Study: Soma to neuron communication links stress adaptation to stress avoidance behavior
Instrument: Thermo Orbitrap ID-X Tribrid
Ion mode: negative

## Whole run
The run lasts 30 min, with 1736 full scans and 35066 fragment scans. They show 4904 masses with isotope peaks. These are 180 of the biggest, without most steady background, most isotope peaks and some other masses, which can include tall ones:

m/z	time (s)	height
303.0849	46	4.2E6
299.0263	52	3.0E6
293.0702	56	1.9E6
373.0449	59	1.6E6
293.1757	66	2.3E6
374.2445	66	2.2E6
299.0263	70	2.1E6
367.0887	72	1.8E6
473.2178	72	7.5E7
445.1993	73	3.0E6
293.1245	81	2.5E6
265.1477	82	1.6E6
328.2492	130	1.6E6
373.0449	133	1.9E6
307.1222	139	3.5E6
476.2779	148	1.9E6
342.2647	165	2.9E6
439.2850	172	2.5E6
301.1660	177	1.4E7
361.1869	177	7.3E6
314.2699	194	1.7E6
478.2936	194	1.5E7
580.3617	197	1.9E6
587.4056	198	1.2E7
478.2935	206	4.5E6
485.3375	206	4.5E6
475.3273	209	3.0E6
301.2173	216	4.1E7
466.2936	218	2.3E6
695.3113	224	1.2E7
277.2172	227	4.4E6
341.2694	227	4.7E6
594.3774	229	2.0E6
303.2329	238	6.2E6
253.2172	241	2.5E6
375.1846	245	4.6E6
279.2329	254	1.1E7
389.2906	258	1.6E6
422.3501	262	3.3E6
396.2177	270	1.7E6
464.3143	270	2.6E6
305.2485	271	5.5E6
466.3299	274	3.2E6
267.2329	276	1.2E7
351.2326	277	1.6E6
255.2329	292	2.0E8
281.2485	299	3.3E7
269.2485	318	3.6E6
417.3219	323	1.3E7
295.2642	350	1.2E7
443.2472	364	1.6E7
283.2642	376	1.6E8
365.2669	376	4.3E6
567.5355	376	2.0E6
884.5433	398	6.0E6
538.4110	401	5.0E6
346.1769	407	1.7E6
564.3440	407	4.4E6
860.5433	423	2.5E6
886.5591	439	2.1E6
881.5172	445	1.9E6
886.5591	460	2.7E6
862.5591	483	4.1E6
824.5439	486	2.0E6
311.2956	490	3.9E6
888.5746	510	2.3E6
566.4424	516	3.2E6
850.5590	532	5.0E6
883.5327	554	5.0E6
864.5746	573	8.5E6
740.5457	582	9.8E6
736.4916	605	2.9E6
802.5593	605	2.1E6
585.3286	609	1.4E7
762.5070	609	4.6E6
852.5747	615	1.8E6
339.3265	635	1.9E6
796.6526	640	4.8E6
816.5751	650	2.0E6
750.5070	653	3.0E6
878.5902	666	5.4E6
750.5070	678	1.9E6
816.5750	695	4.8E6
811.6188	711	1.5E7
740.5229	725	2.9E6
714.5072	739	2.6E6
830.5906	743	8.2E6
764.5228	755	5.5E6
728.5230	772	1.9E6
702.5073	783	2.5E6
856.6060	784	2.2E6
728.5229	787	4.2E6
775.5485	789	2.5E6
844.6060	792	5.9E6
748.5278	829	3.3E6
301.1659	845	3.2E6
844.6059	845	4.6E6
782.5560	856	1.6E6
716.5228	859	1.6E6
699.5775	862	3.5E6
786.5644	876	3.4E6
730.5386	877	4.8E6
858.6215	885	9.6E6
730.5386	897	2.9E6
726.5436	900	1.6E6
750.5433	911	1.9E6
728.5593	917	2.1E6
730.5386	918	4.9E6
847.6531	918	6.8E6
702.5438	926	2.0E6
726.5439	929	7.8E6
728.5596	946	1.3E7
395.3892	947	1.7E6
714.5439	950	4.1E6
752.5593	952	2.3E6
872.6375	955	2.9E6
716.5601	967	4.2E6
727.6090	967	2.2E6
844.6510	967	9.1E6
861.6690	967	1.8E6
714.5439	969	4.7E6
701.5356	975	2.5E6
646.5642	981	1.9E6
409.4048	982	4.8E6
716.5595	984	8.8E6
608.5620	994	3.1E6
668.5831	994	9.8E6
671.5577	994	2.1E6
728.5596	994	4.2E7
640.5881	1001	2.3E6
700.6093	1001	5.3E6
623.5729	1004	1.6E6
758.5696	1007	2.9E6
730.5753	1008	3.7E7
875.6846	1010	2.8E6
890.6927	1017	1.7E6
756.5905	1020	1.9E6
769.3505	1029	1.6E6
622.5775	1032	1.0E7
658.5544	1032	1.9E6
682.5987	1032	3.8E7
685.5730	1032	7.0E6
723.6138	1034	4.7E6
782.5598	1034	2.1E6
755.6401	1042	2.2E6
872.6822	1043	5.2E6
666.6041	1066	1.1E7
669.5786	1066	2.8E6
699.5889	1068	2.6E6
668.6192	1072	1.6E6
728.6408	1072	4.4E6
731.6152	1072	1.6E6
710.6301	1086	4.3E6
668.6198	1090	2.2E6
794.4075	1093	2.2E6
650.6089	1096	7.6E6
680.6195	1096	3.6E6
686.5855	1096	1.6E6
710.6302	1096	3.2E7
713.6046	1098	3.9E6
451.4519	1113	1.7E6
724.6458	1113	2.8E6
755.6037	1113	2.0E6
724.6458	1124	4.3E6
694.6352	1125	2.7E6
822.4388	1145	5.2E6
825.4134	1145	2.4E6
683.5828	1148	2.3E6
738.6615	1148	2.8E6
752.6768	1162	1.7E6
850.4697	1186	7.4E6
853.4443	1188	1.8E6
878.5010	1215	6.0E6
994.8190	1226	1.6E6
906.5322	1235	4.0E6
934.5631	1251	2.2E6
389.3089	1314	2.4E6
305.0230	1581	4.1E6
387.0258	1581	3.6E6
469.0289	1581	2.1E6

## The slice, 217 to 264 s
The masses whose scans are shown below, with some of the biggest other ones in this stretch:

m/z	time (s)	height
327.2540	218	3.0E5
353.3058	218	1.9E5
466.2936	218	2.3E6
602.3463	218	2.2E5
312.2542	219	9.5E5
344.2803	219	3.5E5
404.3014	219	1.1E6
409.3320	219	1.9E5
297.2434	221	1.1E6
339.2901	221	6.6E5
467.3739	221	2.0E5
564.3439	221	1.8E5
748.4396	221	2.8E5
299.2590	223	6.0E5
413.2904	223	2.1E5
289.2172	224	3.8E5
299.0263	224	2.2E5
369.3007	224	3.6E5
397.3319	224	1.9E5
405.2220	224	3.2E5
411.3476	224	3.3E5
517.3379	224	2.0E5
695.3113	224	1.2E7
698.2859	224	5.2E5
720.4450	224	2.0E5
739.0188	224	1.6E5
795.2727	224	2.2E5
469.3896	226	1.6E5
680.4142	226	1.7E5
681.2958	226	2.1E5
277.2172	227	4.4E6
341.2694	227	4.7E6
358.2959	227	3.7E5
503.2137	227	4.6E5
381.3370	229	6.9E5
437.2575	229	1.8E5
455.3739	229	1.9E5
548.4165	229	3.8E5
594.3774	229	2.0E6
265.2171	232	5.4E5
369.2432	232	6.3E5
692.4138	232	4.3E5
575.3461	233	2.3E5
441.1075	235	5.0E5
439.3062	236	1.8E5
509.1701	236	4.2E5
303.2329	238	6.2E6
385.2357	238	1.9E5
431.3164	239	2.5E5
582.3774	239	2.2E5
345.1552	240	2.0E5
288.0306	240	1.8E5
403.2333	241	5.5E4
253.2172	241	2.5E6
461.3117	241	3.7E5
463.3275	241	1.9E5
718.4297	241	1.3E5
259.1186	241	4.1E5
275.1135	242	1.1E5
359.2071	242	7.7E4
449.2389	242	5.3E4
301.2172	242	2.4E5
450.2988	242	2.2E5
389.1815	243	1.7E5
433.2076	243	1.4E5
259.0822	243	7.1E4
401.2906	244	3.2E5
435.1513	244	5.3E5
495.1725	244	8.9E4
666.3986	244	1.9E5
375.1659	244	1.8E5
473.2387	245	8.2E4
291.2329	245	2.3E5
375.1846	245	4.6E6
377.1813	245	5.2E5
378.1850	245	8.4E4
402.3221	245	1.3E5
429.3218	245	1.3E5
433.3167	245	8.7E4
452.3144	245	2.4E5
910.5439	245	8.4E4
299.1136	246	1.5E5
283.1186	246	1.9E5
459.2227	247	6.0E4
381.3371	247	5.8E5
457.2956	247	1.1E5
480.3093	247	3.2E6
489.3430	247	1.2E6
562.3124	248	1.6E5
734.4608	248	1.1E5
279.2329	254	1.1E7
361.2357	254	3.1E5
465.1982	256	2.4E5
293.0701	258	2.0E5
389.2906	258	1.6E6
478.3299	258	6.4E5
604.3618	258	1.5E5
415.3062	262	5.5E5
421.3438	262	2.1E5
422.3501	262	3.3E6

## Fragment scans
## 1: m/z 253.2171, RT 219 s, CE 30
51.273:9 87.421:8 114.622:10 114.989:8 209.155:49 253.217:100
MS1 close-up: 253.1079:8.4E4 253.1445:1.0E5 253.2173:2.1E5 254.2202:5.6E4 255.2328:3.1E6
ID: Ion C16H29O2-, likely [M-H]- of C16H30O2; structure open. This scan alone may not settle the call.
Assigned peaks:
  253.217 C16H29O2- precursor
  209.155 C13H21O2- loss of C3H8

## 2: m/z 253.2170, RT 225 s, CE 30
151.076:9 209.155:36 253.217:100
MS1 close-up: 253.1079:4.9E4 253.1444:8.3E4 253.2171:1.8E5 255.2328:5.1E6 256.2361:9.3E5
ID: Ion C16H29O2-, likely [M-H]- of C16H30O2; structure open.
Assigned peaks:
  253.217 C16H29O2- precursor
  209.155 C13H21O2- loss of C3H8

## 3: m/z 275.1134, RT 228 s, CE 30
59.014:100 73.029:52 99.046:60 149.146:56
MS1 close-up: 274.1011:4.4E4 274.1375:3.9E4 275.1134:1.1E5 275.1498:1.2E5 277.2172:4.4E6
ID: The ion is C12H19O7-.
Assigned peaks:
  99.046 C5H7O2-
  73.029 C3H5O2-
  59.014 C2H3O2-

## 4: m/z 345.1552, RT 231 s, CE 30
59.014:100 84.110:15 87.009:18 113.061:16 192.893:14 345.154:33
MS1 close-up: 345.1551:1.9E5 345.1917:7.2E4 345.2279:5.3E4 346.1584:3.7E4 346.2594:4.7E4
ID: The ion is C16H25O8-.
Assigned peaks:
  345.154 C16H25O8- precursor
  113.061 C6H9O2-
  87.009 C3H3O3-
  59.014 C2H3O2-

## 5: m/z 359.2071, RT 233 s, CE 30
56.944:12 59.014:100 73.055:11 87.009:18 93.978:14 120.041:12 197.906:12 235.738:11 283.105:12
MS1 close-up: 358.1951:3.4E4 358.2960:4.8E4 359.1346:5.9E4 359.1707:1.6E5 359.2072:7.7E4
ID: Tentative composition C18H31O7-. The spectrum may be mixed.
Assigned peaks:
  87.009 C3H3O3-
  59.014 C2H3O2-

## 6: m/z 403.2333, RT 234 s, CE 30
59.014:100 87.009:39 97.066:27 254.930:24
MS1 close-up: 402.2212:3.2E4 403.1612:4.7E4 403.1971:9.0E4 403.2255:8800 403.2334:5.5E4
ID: The ion is C20H35O8-.
Assigned peaks:
  97.066 C6H9O-
  87.009 C3H3O3-
  59.014 C2H3O2-

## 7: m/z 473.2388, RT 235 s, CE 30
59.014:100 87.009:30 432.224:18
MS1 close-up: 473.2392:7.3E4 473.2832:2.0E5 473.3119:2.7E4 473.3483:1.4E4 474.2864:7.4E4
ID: Tentative composition C23H37O10-. Another ion of the same compound would help confirm this. The spectrum may be mixed.
Assigned peaks:
  87.009 C3H3O3-
  59.014 C2H3O2-

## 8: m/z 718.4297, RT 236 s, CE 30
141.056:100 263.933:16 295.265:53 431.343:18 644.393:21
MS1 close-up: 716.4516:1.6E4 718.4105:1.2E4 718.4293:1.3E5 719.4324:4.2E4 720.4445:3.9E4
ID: Tentative composition C36H65NO11P-.
Assigned peaks:
  644.393 C33H59NO9P- loss of C3H6O2
  141.056 C7H9O3-

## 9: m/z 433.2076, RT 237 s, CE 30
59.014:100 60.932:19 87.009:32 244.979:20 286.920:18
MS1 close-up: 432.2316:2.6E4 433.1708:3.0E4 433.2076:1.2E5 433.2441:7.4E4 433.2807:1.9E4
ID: Tentative composition C20H33O10-. The spectrum may be mixed.
Assigned peaks:
  87.009 C3H3O3-
  59.014 C2H3O2-

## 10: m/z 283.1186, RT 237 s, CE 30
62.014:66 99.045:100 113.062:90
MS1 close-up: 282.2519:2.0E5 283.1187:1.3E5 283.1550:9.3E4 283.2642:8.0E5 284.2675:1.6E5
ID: The ion is C14H19O6-. This scan alone may not settle the call. The spectrum may be mixed.
Assigned peaks:
  113.062 C6H9O2-
  99.045 C5H7O2-

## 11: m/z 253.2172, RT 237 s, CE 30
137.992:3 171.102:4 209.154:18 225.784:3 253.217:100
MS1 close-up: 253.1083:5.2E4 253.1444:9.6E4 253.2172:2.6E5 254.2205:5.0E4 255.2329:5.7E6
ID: The ion is C16H29O2-. Possibly formed in the source.
Assigned peaks:
  253.217 C16H29O2- precursor
  209.154 C13H21O2- loss of C3H8

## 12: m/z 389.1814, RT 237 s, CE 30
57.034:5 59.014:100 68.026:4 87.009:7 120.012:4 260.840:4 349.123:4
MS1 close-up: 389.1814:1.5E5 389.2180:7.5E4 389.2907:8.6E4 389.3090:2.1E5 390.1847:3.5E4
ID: The ion is C18H29O9-.
Assigned peaks:
  87.009 C3H3O3-
  59.014 C2H3O2-
  57.034 C3H5O-

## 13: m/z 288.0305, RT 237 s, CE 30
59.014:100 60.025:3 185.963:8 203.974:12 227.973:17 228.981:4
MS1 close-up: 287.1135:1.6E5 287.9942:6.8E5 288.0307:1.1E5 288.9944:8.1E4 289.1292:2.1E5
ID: Formula candidates: C11H12Cl2N3O2- 0.32. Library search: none. The spectrum may be mixed.

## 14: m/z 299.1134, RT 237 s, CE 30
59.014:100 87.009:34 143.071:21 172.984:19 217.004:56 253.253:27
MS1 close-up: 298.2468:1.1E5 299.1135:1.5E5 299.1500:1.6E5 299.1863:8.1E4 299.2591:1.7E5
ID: Tentative composition C14H19O7-. This scan alone may not settle the call. The spectrum may be mixed.
Assigned peaks:
  143.071 C7H11O3-
  87.009 C3H3O3-
  59.014 C2H3O2-

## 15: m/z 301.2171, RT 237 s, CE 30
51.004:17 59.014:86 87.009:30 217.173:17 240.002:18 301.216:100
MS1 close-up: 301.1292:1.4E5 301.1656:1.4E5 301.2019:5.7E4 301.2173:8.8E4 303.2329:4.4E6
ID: Ion C20H29O2-, likely [M-H]- of C20H30O2; structure open. The spectrum may be mixed.
Assigned peaks:
  301.216 C20H29O2- precursor
  59.014 C2H3O2-

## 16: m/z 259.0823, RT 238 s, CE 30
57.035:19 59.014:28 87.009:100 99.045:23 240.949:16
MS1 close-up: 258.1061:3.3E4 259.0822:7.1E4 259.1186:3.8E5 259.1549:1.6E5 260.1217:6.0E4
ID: The ion is C11H15O7-.
Assigned peaks:
  99.045 C5H7O2-
  87.009 C3H3O3-
  59.014 C2H3O2-
  57.035 C3H5O-

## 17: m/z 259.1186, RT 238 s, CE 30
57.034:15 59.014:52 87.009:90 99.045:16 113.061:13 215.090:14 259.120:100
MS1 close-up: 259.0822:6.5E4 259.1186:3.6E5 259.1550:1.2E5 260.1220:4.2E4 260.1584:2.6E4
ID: The ion is C12H19O6-.
Assigned peaks:
  259.120 C12H19O6- precursor
  113.061 C6H9O2-
  99.045 C5H7O2-
  87.009 C3H3O3-
  59.014 C2H3O2-
  57.034 C3H5O-

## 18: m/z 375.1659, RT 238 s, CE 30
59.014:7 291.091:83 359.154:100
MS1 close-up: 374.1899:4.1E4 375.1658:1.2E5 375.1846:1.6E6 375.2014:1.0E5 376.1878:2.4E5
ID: Tentative composition C17H27O9-. This scan alone may not settle the call. Some main peaks are unassigned, so the spectrum may be mixed. The spectrum may be mixed.

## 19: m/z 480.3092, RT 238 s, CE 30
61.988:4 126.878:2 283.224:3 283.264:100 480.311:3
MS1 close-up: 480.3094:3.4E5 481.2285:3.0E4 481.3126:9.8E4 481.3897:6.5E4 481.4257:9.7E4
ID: A weak lead: LPE 18:0, C23H48NO7P, [M-H]-.
Assigned peaks:
  480.311 C23H47NO7P- precursor
  283.264 C18H35O2-

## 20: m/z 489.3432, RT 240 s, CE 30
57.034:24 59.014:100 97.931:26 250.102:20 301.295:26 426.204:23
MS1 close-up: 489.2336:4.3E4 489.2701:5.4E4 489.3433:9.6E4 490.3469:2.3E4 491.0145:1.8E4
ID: Tentative composition C26H49O8-. This scan alone may not settle the call. The spectrum may be mixed.
Assigned peaks:
  59.014 C2H3O2-
  57.034 C3H5O-

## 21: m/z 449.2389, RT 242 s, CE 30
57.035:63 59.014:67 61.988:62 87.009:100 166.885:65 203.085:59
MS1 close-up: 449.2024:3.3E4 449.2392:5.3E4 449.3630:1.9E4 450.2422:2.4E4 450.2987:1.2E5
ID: Tentative composition C21H37O10-. Another ion of the same compound would help confirm this. The spectrum may be mixed.
Assigned peaks:
  87.009 C3H3O3-
  59.014 C2H3O2-
  57.035 C3H5O-

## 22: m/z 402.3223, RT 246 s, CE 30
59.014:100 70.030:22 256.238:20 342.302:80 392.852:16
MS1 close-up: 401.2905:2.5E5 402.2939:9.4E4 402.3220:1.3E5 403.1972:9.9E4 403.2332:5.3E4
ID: The ion is C22H44NO5-.
Assigned peaks:
  342.302 C20H40NO3- loss of C2H4O2
  70.030 C3H4NO-
  59.014 C2H3O2-

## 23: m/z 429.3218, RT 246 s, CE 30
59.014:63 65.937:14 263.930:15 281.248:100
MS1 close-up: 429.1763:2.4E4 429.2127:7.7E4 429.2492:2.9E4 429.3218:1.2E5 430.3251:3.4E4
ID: The ion is C24H45O6-.
Assigned peaks:
  281.248 C18H33O2-
  59.014 C2H3O2-

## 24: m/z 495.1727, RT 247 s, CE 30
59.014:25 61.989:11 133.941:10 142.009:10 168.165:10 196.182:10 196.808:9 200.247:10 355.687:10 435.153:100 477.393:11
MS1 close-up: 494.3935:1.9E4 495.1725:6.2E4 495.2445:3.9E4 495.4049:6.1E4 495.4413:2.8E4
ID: Mass differences fit C2H4O2 to 435.153. Formula candidates: C21H27N4O10- 0.21. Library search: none. The spectrum may be mixed.

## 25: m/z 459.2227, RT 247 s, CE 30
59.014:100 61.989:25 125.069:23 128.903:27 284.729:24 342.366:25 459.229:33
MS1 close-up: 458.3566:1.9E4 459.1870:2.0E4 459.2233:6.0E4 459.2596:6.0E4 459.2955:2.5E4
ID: Tentative composition C22H35O10-. Another ion of the same compound would help confirm this. The spectrum may be mixed.

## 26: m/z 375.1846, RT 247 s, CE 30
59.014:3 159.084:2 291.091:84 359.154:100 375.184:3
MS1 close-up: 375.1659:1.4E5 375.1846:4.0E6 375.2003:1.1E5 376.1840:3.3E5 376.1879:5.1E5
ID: Formula candidates: C18H31O6S- 0.14. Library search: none.

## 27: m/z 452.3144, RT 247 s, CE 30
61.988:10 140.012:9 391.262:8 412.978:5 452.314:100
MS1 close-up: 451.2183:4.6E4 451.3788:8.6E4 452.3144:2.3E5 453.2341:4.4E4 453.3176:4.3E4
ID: Tentative composition C22H47NO6P-. Likely class: Glycerophospholipids.
Assigned peaks:
  452.314 C22H47NO6P- precursor
  391.262 C20H40O5P- loss of C2H7NO
  140.012 C2H7NO4P-

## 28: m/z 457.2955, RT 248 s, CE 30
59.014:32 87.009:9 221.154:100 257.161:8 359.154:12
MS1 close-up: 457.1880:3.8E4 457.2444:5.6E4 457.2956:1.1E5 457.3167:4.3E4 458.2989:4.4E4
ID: Formula candidates: C28H41O5- 0.90. If right, neutral C28H42O5, [M-H]-. If C28H41O5-: assigned ions: 221.154 C14H21O2-, 87.009 C3H3O3-, 59.014 C2H3O2-. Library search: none. The spectrum may be mixed.

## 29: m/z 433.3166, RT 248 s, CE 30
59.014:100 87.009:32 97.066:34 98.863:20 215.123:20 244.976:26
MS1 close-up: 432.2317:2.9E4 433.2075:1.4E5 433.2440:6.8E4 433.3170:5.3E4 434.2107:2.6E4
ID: The ion is C23H45O7-. Another ion of the same compound would help confirm this.
Assigned peaks:
  97.066 C6H9O-
  87.009 C3H3O3-
  59.014 C2H3O2-

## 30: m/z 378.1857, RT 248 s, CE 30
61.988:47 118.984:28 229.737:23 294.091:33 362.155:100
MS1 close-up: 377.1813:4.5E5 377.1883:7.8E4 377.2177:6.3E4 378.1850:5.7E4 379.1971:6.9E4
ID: Formula candidates: C19H28N3O3S- 0.35. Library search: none.

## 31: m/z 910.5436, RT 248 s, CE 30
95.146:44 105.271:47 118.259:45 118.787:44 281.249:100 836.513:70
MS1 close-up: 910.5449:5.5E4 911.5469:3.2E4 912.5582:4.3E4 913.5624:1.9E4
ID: Tentative composition C48H81NO13P-. Another ion of the same compound would help confirm this. Some main peaks are unassigned, so the spectrum may be mixed.

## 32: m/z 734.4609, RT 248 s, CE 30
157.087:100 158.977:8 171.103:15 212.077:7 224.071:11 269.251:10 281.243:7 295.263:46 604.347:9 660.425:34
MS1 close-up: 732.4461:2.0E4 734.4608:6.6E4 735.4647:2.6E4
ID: No formula scored well. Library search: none.

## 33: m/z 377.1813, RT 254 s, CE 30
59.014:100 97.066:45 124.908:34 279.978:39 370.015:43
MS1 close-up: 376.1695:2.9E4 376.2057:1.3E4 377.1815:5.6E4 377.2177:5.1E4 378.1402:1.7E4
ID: The ion is C17H29O9-.
Assigned peaks:
  97.066 C6H9O-
  59.014 C2H3O2-

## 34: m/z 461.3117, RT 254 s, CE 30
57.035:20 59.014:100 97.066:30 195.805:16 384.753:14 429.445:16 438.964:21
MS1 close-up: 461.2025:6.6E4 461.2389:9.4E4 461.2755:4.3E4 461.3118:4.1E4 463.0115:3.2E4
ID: The ion is C24H45O8-. Another ion of the same compound would help confirm this.
Assigned peaks:
  97.066 C6H9O-
  59.014 C2H3O2-
  57.035 C3H5O-

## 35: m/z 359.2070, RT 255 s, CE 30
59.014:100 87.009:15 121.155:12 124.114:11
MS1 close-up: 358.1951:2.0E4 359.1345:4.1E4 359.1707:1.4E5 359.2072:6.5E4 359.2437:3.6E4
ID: The ion is C18H31O7-.
Assigned peaks:
  87.009 C3H3O3-
  59.014 C2H3O2-

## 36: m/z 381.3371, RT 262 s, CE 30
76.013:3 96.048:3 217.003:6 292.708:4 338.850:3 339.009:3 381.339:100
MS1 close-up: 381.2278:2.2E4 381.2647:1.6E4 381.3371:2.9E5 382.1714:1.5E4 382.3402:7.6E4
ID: Tentative composition C24H45O3-.

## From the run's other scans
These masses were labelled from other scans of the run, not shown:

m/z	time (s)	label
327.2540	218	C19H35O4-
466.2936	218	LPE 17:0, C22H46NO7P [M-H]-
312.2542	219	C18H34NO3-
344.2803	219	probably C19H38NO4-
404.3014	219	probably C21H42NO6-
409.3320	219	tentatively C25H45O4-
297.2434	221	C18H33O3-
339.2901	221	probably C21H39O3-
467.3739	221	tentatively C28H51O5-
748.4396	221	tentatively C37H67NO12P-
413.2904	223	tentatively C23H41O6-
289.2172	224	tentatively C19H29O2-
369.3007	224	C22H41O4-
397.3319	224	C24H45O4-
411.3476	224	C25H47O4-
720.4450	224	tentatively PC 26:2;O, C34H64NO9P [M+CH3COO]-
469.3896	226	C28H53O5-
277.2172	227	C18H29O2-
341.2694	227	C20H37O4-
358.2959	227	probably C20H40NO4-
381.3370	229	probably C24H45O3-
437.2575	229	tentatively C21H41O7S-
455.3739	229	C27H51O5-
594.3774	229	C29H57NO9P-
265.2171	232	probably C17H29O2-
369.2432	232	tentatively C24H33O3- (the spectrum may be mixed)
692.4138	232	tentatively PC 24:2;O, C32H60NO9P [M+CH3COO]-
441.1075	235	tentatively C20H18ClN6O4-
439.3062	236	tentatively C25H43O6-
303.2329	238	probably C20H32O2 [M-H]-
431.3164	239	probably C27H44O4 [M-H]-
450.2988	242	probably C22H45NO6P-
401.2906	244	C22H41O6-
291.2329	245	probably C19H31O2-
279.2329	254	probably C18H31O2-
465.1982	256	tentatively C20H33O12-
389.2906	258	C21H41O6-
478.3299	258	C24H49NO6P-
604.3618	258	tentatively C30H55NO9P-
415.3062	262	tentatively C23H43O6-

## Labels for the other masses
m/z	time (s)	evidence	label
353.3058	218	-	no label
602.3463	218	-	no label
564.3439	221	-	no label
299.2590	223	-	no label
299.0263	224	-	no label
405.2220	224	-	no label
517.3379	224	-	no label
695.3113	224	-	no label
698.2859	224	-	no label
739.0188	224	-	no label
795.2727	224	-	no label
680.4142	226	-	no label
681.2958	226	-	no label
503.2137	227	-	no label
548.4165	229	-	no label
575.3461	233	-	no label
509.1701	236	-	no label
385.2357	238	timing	probably [M-H+CH3COONa]- of the molecule that gives 303.2329 (C20H32O2)
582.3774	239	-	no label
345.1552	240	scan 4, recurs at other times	C16H25O8- (perhaps background, or a peak's tail)
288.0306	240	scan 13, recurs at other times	no label (perhaps background, or a peak's tail)
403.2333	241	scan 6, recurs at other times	C20H35O8- (perhaps background, or a peak's tail)
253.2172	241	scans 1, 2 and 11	probably C16H30O2 [M-H]-
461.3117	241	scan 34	probably C24H45O8-
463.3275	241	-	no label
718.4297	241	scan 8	tentatively C36H65NO11P-
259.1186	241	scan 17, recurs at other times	C12H19O6- (perhaps background, or a peak's tail)
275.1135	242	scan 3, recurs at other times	C12H19O7- (perhaps background, or a peak's tail)
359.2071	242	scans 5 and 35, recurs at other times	tentatively C18H31O7- (the spectrum may be mixed) (perhaps background, or a peak's tail)
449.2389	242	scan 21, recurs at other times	tentatively C21H37O10- (the spectrum may be mixed) (perhaps background, or a peak's tail)
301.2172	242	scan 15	probably C20H30O2 [M-H]- (the spectrum may be mixed)
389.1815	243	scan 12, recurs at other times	C18H29O9- (perhaps background, or a peak's tail)
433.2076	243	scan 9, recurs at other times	tentatively C20H33O10- (the spectrum may be mixed) (perhaps background, or a peak's tail)
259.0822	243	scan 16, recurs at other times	C11H15O7- (perhaps background, or a peak's tail)
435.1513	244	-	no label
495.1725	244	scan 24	no label
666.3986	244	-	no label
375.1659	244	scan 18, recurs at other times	tentatively C17H27O9- (the spectrum may be mixed) (perhaps background, or a peak's tail)
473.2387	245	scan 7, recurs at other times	tentatively C23H37O10- (the spectrum may be mixed) (perhaps background, or a peak's tail)
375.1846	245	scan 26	no label
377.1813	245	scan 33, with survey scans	probably an isotope peak of 375.1846, and not the ion that its scan alone suggests
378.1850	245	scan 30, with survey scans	probably an isotope peak of 375.1846
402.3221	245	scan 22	C22H44NO5-
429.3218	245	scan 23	C24H45O6-
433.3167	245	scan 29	probably C23H45O7-
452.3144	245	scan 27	tentatively C22H47NO6P-
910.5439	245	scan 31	tentatively C48H81NO13P- (the spectrum may be mixed)
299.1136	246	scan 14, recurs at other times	tentatively C14H19O7- (the spectrum may be mixed) (perhaps background, or a peak's tail)
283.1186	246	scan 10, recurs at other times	probably C14H19O6- (the spectrum may be mixed) (perhaps background, or a peak's tail)
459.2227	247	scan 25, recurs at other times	tentatively C22H35O10- (the spectrum may be mixed) (perhaps background, or a peak's tail)
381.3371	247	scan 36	tentatively C24H45O3-
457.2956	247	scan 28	no label
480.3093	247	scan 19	tentatively LPE 18:0, C23H48NO7P [M-H]-
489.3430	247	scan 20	tentatively C26H49O8- (the spectrum may be mixed)
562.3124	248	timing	probably [M-H+CH3COONa]- of the molecule that gives 480.3093 (tentatively LPE 18:0)
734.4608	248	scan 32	no label
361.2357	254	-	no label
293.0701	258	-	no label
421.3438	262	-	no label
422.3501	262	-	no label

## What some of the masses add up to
- At 238 s, 2 masses probably come from one molecule, C20H32O2: 303.2329 [M-H]- and 385.2357 [M-H+CH3COONa]-.
- At 247 s, 2 masses probably come from one molecule, tentatively LPE 18:0 (C23H48NO7P): 480.3093 [M-H]- and 562.3124 [M-H+CH3COONa]-.